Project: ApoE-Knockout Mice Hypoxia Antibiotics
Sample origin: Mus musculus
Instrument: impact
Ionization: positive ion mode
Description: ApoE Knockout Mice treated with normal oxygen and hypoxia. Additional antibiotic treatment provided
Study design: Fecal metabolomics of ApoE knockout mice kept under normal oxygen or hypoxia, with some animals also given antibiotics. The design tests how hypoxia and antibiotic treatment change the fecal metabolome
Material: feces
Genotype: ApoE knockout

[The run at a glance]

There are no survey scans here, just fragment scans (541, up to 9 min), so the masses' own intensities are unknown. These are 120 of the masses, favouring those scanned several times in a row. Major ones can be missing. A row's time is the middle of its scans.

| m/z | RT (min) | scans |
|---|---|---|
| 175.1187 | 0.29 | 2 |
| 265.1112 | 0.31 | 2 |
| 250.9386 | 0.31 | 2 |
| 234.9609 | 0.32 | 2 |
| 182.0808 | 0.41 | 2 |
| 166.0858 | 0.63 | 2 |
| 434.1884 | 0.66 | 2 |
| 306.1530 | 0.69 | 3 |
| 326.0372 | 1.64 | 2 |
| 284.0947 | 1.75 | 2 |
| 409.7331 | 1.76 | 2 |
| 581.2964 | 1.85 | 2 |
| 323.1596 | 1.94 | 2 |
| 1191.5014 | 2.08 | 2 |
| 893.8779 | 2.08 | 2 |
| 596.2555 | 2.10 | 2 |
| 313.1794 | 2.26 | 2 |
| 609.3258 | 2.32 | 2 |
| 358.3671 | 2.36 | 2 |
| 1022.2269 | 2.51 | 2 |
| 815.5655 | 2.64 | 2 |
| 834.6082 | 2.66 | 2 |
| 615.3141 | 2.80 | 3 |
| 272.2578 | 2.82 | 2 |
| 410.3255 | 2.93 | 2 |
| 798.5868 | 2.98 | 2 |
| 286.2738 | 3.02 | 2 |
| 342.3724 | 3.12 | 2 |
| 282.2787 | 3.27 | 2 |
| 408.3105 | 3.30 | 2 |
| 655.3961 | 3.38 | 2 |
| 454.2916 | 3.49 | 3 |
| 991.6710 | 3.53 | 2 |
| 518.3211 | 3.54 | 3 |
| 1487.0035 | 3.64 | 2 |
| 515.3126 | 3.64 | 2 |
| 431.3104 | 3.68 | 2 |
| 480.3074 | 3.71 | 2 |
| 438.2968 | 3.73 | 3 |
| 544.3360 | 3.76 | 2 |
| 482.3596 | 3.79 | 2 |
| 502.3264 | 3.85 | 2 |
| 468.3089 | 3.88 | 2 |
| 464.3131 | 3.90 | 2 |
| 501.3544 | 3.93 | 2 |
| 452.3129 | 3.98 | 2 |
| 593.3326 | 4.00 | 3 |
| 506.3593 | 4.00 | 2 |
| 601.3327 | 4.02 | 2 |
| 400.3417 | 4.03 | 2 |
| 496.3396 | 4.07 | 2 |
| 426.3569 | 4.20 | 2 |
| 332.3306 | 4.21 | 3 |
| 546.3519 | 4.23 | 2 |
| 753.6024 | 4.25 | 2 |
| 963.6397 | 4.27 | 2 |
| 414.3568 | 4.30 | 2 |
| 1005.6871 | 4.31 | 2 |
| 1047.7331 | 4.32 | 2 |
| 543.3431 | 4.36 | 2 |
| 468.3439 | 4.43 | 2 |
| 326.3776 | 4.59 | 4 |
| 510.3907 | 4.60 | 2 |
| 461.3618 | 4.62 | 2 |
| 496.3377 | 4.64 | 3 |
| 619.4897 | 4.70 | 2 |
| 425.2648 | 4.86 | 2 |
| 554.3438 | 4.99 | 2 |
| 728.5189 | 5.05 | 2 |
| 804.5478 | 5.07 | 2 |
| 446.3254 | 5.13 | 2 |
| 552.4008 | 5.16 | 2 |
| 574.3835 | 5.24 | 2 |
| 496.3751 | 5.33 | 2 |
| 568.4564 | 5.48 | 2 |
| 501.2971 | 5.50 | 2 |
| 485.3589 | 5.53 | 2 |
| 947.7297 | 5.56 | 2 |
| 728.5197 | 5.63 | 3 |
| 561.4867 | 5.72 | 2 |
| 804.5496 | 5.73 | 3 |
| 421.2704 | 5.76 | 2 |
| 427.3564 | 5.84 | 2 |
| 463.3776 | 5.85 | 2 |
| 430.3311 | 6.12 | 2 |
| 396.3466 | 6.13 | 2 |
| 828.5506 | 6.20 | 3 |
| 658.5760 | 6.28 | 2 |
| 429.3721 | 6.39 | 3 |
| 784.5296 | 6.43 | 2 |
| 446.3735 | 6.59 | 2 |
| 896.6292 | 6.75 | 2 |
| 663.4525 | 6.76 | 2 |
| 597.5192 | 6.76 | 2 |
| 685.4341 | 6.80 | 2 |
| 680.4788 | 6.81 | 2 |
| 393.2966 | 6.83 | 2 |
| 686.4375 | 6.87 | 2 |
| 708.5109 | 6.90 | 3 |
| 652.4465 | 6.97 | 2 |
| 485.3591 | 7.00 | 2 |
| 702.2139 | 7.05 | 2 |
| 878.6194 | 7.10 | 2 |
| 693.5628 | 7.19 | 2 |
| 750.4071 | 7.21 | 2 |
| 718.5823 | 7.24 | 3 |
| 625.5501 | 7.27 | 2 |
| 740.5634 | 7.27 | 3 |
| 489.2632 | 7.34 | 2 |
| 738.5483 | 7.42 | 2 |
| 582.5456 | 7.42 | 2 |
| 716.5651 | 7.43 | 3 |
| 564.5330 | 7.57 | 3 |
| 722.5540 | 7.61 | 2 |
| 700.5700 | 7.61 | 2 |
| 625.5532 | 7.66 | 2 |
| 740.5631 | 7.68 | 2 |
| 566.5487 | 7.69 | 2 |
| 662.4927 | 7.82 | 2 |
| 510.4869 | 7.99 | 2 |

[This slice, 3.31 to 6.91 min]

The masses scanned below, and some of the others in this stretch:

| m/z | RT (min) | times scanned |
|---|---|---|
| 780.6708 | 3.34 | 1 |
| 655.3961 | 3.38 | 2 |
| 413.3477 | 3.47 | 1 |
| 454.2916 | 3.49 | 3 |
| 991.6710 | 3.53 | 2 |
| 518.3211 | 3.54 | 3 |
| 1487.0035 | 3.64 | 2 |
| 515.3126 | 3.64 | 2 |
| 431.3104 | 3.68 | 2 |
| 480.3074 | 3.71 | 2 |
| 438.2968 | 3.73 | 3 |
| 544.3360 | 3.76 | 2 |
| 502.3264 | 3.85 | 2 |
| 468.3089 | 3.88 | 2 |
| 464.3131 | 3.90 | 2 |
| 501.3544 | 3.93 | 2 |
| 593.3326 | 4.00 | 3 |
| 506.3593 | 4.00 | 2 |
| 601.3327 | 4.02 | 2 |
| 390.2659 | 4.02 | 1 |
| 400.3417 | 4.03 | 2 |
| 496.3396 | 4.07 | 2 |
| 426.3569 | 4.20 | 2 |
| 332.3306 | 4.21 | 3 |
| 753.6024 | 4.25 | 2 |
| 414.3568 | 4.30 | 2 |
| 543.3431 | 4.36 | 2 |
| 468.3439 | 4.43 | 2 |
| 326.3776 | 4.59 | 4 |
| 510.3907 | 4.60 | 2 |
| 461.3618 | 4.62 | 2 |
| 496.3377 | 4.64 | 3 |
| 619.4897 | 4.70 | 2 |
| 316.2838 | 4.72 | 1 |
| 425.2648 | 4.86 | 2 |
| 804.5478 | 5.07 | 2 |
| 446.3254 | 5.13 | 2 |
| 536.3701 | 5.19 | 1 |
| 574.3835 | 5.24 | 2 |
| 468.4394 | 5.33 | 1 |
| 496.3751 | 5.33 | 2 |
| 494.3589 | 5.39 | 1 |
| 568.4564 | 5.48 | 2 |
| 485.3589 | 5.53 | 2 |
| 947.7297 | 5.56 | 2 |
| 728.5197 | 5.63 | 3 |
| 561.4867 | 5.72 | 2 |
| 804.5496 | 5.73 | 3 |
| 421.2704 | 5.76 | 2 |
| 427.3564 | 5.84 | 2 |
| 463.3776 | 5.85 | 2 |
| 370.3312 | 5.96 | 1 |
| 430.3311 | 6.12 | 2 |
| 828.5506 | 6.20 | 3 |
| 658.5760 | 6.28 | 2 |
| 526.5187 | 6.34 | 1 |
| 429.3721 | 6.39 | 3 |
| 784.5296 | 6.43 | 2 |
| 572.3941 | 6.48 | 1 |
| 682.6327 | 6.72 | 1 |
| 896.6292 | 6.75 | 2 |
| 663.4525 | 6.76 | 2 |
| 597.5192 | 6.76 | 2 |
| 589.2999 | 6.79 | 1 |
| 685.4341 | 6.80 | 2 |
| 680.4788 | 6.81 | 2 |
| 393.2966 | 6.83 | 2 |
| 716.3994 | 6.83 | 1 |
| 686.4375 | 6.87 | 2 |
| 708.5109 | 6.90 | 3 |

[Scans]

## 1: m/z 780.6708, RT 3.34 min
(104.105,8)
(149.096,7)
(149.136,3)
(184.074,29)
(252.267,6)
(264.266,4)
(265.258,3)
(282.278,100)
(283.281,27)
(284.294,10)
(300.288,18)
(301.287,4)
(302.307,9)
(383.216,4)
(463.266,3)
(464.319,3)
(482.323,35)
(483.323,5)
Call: Probably HexCer 41:1;O2, C47H91NO8, as [M+H-H2O]+.
Peak formulas, by exact mass: 149.096 C10H13O+; 252.267 C17H34N+; 282.278 C18H36NO+; 284.294 C18H38NO+; 300.288 C18H38NO2+; 301.287 C22H37+; 482.323 C27H46O7+•

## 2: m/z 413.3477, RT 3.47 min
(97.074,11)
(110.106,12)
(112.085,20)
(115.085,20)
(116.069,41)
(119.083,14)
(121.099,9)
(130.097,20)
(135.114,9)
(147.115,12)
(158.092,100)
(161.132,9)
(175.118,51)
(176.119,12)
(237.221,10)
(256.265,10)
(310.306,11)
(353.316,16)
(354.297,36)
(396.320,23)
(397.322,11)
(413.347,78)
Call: Tentative: C16:0 N-Acyl Arginine (C22H44N4O3, [M+H]+), C(CCCCCCCCC)CCCCCC(=O)NC(CCCN=C(N)N)C(=O)O, or a close isomer. Chain, branch and double-bond positions are not determined.
Peak formulas, by exact mass: 130.097 C5H12N3O+; 158.092 C6H12N3O2+; 175.118 C6H15N4O2+; 353.316 C21H41N2O2+ (loss of CH4N2O); 396.320 C22H42N3O3+ (loss of NH3); 413.347 C22H45N4O3+ precursor

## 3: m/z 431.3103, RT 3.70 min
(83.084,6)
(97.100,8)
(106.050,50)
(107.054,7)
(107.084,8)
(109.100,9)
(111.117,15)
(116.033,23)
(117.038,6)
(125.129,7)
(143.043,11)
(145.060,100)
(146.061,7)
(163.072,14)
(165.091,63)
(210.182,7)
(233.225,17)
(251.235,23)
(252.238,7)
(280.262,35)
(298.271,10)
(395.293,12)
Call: Likely formula C22H42N2O6 ([M+H]+, ion C22H43N2O6+). Class: Carboxylic acids and derivatives.
Peak formulas, by exact mass: 97.100 C7H13+; 106.050 C3H8NO3+; 111.117 C8H15+; 116.033 C4H6NO3+; 145.060 C5H9N2O3+; 165.091 C10H13O2+; 233.225 C17H29+; 251.235 C17H31O+; 280.262 C18H34NO+; 298.271 C18H36NO2+

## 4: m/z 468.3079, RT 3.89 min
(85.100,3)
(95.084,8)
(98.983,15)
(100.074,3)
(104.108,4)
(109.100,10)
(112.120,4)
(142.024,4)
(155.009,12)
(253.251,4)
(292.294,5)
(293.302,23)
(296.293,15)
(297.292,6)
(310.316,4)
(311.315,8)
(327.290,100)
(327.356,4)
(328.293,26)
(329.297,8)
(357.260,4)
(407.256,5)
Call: Lipid: LPE 17:0 (C22H46NO7P, [M+H]+).
Peak formulas, by exact mass: 98.983 H4O4P+; 109.100 C8H13+; 155.009 C3H8O5P+; 253.251 C17H33O+; 296.293 C19H38NO+

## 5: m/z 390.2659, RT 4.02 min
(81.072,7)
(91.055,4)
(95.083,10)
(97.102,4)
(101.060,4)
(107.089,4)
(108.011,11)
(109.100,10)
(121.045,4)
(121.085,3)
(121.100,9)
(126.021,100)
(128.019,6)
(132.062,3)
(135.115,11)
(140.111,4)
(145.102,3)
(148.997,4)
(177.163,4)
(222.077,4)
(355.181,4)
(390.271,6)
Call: Probably FA 18:1 amide of taurine, C20H39NO4S, as [M+H]+.
Peak formulas, by exact mass: 108.011 C2H6NO2S+; 109.100 C8H13+; 121.100 C9H13+; 126.021 C2H8NO3S+; 135.115 C10H15+; 177.163 C13H21+

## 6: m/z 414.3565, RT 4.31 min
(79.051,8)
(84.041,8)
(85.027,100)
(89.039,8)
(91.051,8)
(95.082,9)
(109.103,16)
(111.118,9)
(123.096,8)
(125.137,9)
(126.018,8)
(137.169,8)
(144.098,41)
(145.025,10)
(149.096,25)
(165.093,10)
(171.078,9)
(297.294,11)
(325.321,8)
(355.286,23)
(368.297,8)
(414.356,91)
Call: Tentative composition C24H48NO4+. Some main peaks are unassigned, so the spectrum may be mixed.

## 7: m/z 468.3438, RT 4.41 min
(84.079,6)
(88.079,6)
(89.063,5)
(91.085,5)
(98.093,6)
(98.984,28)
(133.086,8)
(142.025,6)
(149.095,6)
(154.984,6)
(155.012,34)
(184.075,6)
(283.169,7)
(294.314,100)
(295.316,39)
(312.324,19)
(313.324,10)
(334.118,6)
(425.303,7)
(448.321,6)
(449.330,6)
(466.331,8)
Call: The ion is C23H51NO6P+. Class: Glycerophospholipids.
Peak formulas, by exact mass: 84.079 C5H10N+; 98.984 H4O4P+; 142.025 C2H9NO4P+; 149.095 C10H13O+; 294.314 C20H40N+; 312.324 C20H42NO+

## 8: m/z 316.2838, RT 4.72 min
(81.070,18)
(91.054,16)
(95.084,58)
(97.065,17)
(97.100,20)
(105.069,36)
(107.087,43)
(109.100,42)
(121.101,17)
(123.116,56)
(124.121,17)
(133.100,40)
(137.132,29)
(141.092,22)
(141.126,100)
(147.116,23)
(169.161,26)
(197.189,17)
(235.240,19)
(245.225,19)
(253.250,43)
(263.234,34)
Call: Likely formula C18H34O3 ([M+NH4]+, ion C18H38NO3+). Class: Fatty Acyls.
Peak formulas, by exact mass: 81.070 C6H9+; 91.054 C7H7+; 95.084 C7H11+; 97.100 C7H13+; 105.069 C8H9+; 109.100 C8H13+; 121.101 C9H13+; 123.116 C9H15+; 133.100 C10H13+; 137.132 C10H17+; 141.126 C9H17O+; 147.116 C11H15+; 197.189 C13H25O+; 245.225 C18H29+
Candidates for C18H34O3 [M+NH4]+, with the chance of each: 10-Oxooctadecanoic acid, CCCCCCCCC(=O)CCCCCCCCC(=O)O 48%; 9-Oxooctadecanoic acid, CCCCCCCCCC(=O)CCCCCCCC(=O)O 3%; something else 49%

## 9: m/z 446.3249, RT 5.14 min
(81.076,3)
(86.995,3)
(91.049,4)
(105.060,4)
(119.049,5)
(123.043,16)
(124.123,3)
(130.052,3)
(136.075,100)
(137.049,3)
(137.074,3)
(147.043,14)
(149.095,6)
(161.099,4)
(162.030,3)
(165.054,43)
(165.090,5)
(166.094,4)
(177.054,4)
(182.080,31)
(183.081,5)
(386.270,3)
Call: The ion is C27H44NO4+. Class: Carboxylic acids and derivatives.
Peak formulas, by exact mass: 119.049 C8H7O+; 123.043 C7H7O2+; 136.075 C8H10NO+; 147.043 C9H7O2+; 149.095 C10H13O+; 165.054 C9H9O3+; 165.090 C10H13O2+; 177.054 C10H9O3+; 182.080 C9H12NO3+

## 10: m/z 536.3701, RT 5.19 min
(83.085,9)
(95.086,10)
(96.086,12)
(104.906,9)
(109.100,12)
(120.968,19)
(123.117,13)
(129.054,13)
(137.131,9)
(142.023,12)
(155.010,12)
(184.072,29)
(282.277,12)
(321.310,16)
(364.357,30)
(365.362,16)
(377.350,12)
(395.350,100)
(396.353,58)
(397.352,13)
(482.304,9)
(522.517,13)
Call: The ion is C27H55NO7P+. Class: Glycerophospholipids.
Peak formulas, by exact mass: 83.085 C6H11+; 95.086 C7H11+; 109.100 C8H13+; 120.968 C2H2O4P+; 123.117 C9H15+; 129.054 C6H9O3+; 137.131 C10H17+; 155.010 C3H8O5P+; 184.072 C5H15NO4P+; 282.277 C18H36NO+; 364.357 C24H46NO+; 395.350 C25H47O3+

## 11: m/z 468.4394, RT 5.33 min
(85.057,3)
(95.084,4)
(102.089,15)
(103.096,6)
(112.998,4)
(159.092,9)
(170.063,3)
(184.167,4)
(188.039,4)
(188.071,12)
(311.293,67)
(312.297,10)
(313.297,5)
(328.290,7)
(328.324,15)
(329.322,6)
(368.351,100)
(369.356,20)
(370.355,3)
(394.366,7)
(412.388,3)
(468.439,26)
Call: [M+H]+ of C29H57NO3; a weak lead is CCCCCCCCCCCCCCCCCC(=O)OCCN1C(C)(C)CC(O)CC1(C)C or something close to it. This scan alone may not settle the call.
Peak formulas, by exact mass: 311.293 C20H39O2+; 368.351 C23H46NO2+; 394.366 C25H48NO2+ (loss of C4H10O); 468.439 C29H58NO3+ precursor

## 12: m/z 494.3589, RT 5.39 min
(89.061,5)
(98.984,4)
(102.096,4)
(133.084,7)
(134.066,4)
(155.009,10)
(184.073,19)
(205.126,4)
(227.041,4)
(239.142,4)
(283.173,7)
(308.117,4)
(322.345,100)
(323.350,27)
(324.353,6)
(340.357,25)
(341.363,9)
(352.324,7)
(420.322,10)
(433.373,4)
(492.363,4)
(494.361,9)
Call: [M+H]+ of C25H52NO6P. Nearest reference: LPE O-20:1; the fit is partial. (ether lysophosphatidylethanolamine).
Peak formulas, by exact mass: 155.009 C3H8O5P+; 322.345 C22H44N+; 340.357 C22H46NO+; 420.322 C22H47NO4P+ (loss of C3H6O2); 494.361 C25H53NO6P+ precursor

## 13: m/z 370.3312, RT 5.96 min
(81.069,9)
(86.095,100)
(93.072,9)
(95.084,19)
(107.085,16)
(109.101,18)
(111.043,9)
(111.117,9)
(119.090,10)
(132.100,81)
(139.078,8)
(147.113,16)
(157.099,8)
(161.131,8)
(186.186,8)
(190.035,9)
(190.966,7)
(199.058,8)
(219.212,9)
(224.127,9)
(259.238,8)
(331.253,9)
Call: The ion is C22H44NO3+.
Peak formulas, by exact mass: 81.069 C6H9+; 86.095 C5H12N+; 95.084 C7H11+; 107.085 C8H11+; 109.101 C8H13+; 111.043 C6H7O2+; 111.117 C8H15+; 161.131 C12H17+

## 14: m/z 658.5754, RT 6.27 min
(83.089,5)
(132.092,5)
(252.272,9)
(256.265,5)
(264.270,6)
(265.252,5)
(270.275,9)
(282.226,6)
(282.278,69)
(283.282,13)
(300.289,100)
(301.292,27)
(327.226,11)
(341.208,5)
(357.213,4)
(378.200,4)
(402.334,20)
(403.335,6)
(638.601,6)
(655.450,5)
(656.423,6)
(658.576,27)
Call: Probably Cer 42:5;O3, C42H75NO4, as [M+H]+.
Peak formulas, by exact mass: 265.252 C18H33O+; 282.278 C18H36NO+; 300.289 C18H38NO2+; 341.208 C22H29O3+; 402.334 C26H44NO2+; 658.576 C42H76NO4+ precursor

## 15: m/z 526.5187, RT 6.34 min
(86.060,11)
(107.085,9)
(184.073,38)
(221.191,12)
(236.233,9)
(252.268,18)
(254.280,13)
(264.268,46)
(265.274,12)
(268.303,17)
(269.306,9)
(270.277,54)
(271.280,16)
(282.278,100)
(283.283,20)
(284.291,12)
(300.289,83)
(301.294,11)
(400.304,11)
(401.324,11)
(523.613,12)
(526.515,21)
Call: Ranked ion formulas (unconfirmed): C33H68NO3+, score 0.66. If right, neutral C33H67NO3, [M+H]+. If C33H68NO3+: fragments: 300.289 C18H38NO2+, 282.278 C18H36NO+, 270.277 C17H36NO+, 264.268 C18H34N+, 252.268 C17H34N+, 107.085 C8H11+, 86.060 C4H8NO+.

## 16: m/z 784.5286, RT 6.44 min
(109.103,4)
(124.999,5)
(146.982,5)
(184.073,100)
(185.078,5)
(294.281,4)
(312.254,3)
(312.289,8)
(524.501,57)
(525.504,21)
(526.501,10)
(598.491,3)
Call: Likely formula C39H78NO12P ([M+H]+, ion C39H79NO12P+). Class: Sphingolipids.
Peak formulas, by exact mass: 124.999 C2H6O4P+; 184.073 C5H15NO4P+; 312.289 C19H38NO2+; 524.501 C33H66NO3+

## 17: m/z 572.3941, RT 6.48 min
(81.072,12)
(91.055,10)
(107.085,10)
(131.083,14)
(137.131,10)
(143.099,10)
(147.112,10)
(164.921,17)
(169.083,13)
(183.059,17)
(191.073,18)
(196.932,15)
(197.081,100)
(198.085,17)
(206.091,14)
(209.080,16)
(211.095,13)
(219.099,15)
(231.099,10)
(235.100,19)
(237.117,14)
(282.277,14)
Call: Tentative composition C34H54NO6+.

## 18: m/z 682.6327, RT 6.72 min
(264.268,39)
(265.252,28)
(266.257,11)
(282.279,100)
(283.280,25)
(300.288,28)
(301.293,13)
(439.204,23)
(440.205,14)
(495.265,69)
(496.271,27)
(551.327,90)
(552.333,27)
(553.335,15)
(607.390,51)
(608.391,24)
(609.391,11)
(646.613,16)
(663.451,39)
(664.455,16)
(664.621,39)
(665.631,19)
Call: Tentative composition C42H84NO5+. Some main peaks are unassigned, so the spectrum may be mixed.

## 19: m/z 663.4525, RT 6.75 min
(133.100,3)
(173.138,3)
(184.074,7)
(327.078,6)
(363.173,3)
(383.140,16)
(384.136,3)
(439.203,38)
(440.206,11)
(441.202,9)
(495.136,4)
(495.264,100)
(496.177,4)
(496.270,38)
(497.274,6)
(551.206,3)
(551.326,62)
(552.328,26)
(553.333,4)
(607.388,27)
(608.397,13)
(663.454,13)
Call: Putatively Tris(2,4-di-tert-butylphenyl)phosphate (C42H63O4P, [M+H]+): CC(C)(C)c1ccc(OP(=O)(Oc2ccc(C(C)(C)C)cc2C(C)(C)C)Oc2ccc(C(C)(C)C)cc2C(C)(C)C)c(C(C)(C)C)c1. Belongs to Organic phosphoric acids and derivatives.
Peak formulas, by exact mass: 439.203 C26H32O4P+; 495.264 C30H40O4P+; 551.326 C34H48O4P+; 607.388 C38H56O4P+ (loss of C4H8); 608.397 C38H57O4P+•; 663.454 C42H64O4P+ precursor

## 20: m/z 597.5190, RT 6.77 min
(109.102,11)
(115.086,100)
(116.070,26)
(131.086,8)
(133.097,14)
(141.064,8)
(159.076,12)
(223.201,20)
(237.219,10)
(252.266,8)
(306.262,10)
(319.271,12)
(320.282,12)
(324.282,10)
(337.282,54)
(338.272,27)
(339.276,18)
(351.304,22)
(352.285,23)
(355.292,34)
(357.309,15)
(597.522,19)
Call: [M+H]+ of C35H68N2O5; probably NAOrn 14:0/16:0, CCCCCCCCCCCCCC(=O)OC(CCCCCCCC)CCCCCCC(=O)NC(CCCN)C(=O)O or a near isomer.

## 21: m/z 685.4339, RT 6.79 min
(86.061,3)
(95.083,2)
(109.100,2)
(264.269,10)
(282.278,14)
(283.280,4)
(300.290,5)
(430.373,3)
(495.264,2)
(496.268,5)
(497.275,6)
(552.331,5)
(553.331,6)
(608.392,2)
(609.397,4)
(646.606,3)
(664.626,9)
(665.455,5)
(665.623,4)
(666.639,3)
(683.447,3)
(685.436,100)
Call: Comes out with scan 19, and together they fit one molecule, C42H63O4P, as [M+H]+ there and [M+Na]+ here. The ion is then C42H63NaO4P+.

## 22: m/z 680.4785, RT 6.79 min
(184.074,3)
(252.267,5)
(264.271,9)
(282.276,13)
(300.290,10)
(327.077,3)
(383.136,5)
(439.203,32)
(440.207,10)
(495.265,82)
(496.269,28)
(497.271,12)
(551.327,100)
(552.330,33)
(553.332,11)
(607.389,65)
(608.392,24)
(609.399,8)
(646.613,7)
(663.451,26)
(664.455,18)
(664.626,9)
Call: Appears at about the same time as scan 19, and the two masses fit one molecule, C42H63O4P, as [M+H]+ there and [M+NH4]+ here. [M+NH4]+ of C42H63O4P, probably Tris(2,4-di-tert-butylphenyl)phosphate, CC(C)(C)c1ccc(OP(=O)(Oc2ccc(C(C)(C)C)cc2C(C)(C)C)Oc2ccc(C(C)(C)C)cc2C(C)(C)C)c(C(C)(C)C)c1. Class: Organic phosphoric acids and derivatives.
Peak formulas, by exact mass: 252.267 C17H34N+; 495.265 C30H40O4P+; 551.327 C34H48O4P+; 607.389 C38H56O4P+ (loss of C4H11N); 663.451 C42H64O4P+ (loss of NH3)
Candidates for C42H63O4P [M+NH4]+, with the chance of each: Tris(2,4-di-tert-butylphenyl)phosphate, CC(C)(C)c1ccc(OP(=O)(Oc2ccc(C(C)(C)C)cc2C(C)(C)C)Oc2ccc(C(C)(C)C)cc2C(C)(C)C)c(C(C)(C)C)c1 79%; something else 21%

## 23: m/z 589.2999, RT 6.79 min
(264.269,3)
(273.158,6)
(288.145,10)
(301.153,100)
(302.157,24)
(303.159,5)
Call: Likely formula C33H40N4O6 ([M+H]+, ion C33H41N4O6+). Class: Tetrapyrroles and derivatives.
Peak formulas, by exact mass: 273.158 C16H21N2O2+; 288.145 C16H20N2O3+•; 301.153 C17H21N2O3+
Candidates for C33H40N4O6 [M+H]+, with the chance of each: CCC1=C(C)C(=Cc2[nH]c(Cc3[nH]c(C=C4NC(=O)C(CC)=C4C)c(C)c3CCC(=O)O)c(CCC(=O)O)c2C)NC1=O 25%; CCC1=C(C)C(=Cc2[nH]c(Cc3[nH]c(C=C4NC(=O)C(C)=C4CC)c(C)c3CCC(=O)O)c(CCC(=O)O)c2C)NC1=O 20%; CCC1=C(C)C(=O)N=C1Cc1[nH]c(Cc2[nH]c(CC3=NC(=O)C(C)=C3CC)c(C)c2CCC(=O)O)c(CCC(=O)O)c1C 6%; CCC1=C(C)C(=O)NC1=Cc1[nH]c(Cc2[nH]c(CC3=NC(=O)C(C)=C3CC)c(CCC(=O)O)c2C)c(C)c1CCC(=O)O 4%; something else 45%

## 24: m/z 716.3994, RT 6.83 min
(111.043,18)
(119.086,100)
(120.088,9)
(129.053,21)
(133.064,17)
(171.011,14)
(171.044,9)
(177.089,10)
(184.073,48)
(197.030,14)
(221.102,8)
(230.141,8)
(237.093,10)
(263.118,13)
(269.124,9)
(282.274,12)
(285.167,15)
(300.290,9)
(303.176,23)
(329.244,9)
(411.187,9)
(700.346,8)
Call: No confident match or formula.

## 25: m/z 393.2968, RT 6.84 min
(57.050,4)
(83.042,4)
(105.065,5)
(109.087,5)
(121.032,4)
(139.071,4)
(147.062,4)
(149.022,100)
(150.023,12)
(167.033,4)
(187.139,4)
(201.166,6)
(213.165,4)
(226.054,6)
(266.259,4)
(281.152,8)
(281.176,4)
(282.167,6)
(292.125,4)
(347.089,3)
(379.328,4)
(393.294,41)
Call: The ion is C22H42NaO4+. This scan alone may not settle the call.

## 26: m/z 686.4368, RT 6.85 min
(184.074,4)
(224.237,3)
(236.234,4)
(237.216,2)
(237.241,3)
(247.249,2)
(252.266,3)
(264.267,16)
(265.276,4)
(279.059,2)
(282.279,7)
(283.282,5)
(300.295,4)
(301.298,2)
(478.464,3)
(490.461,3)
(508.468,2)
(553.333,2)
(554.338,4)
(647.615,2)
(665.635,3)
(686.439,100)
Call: Tentative composition C36H65NO9P+. This scan alone may not settle the call.

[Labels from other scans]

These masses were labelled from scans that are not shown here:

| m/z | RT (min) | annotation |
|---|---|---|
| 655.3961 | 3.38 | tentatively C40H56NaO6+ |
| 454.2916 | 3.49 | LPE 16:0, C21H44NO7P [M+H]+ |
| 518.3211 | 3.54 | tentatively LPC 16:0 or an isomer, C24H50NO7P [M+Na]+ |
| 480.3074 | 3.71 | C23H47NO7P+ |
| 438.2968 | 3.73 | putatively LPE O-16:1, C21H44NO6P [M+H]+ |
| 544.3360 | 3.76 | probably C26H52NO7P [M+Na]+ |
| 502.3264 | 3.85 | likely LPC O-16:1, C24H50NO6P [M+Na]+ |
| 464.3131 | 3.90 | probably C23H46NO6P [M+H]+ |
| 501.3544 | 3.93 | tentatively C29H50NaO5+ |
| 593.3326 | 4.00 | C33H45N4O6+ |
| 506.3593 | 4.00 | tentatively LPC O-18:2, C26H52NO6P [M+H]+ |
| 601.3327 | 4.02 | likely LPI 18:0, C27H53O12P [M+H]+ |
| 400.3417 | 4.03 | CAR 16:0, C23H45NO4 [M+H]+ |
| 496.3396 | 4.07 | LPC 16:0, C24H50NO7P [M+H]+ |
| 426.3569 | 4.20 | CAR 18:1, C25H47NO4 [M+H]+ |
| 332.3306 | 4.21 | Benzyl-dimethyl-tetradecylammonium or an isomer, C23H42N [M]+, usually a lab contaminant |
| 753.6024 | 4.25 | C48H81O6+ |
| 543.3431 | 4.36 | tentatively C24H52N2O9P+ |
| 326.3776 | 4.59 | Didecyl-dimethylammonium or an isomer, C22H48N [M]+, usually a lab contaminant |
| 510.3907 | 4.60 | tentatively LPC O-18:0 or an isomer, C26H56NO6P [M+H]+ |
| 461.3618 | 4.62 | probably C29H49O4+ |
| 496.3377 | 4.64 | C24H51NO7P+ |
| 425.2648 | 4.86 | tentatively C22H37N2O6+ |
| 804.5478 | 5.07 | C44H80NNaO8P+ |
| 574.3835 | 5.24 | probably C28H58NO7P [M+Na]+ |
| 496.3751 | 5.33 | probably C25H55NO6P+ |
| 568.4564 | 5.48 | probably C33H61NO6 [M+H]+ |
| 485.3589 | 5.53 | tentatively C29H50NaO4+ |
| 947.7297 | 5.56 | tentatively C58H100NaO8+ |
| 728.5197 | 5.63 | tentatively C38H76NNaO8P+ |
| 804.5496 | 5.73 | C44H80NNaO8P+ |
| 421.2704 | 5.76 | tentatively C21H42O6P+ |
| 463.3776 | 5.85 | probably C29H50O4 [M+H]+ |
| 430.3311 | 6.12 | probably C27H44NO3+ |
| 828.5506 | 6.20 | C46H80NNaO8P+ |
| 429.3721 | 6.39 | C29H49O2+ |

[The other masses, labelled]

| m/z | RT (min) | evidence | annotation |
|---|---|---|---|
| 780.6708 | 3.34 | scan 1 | likely HexCer 41:1;O2, C47H91NO8 [M+H-H2O]+ |
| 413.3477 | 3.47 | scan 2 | tentatively C16:0 N-Acyl Arginine or an isomer, C22H44N4O3 [M+H]+ |
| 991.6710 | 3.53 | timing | probably [2M+H]+ of the molecule that gives 518.3211 (tentatively LPC 16:0 or an isomer) |
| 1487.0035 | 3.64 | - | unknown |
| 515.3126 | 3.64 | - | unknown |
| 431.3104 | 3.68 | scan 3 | probably C22H42N2O6 [M+H]+ |
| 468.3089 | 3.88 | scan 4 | LPE 17:0, C22H46NO7P [M+H]+ |
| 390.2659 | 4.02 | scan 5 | likely FA 18:1 amide of taurine, C20H39NO4S [M+H]+ |
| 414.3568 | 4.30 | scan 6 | tentatively C24H48NO4+ (the spectrum may be mixed) |
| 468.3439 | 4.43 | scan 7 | C23H51NO6P+ |
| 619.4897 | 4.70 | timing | probably [2M+Na]+ of the molecule that gives 316.2838 (C18H34O3) |
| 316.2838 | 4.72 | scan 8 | probably C18H34O3 [M+NH4]+ |
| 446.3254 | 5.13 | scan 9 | C27H44NO4+ |
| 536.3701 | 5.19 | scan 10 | C27H55NO7P+ |
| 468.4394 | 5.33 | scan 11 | tentatively CCCCCCCCCCCCCCCCCC(=O)OCCN1C(C)(C)CC(O)CC1(C)C or an isomer, C29H57NO3 [M+H]+, usually a lab contaminant |
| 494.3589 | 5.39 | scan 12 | tentatively LPE O-20:1 or an isomer, C25H52NO6P [M+H]+ |
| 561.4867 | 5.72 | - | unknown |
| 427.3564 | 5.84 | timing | probably [M+H-2H2O]+ of the molecule that gives 463.3776 (C29H50O4) |
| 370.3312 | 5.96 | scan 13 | C22H44NO3+ |
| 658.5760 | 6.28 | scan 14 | likely Cer 42:5;O3, C42H75NO4 [M+H]+ |
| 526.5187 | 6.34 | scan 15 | unknown |
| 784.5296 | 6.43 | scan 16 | probably C39H78NO12P [M+H]+ |
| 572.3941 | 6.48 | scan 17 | tentatively C34H54NO6+ |
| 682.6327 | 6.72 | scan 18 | tentatively C42H84NO5+ (the spectrum may be mixed) |
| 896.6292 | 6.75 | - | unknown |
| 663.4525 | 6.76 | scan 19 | putatively Tris(2,4-di-tert-butylphenyl)phosphate, C42H63O4P [M+H]+, usually a lab contaminant |
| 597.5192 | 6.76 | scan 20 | likely NAOrn 14:0/16:0 or an isomer, C35H68N2O5 [M+H]+ |
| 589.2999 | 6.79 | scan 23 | probably C33H40N4O6 [M+H]+ |
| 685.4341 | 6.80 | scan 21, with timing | probably [M+Na]+ of the molecule that gives 663.4525 (putatively Tris(2,4-di-tert-butylphenyl)phosphate), usually a lab contaminant |
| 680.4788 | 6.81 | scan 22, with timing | probably [M+NH4]+ of the molecule that gives 663.4525 (putatively Tris(2,4-di-tert-butylphenyl)phosphate), usually a lab contaminant |
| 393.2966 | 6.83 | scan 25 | probably C22H42NaO4+ |
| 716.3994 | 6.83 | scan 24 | unknown |
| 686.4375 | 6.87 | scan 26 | tentatively C36H65NO9P+ |
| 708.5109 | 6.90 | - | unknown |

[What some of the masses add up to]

- At 3.54 min, 2 masses probably come from one molecule, tentatively LPC 16:0 or an isomer (C24H50NO7P): 518.3211 [M+Na]+ and 991.6710 [2M+H]+.
- At 4.72 min, 2 masses probably come from one molecule, C18H34O3: 316.2838 [M+NH4]+ and 619.4897 [2M+Na]+.
- At 5.85 min, 2 masses probably come from one molecule, C29H50O4: 463.3776 [M+H]+ and 427.3564 [M+H-2H2O]+.
- At 6.76 min, 3 masses probably come from one molecule, putatively Tris(2,4-di-tert-butylphenyl)phosphate (C42H63O4P), usually a lab contaminant: 663.4525 [M+H]+, 685.4341 [M+Na]+ and 680.4788 [M+NH4]+.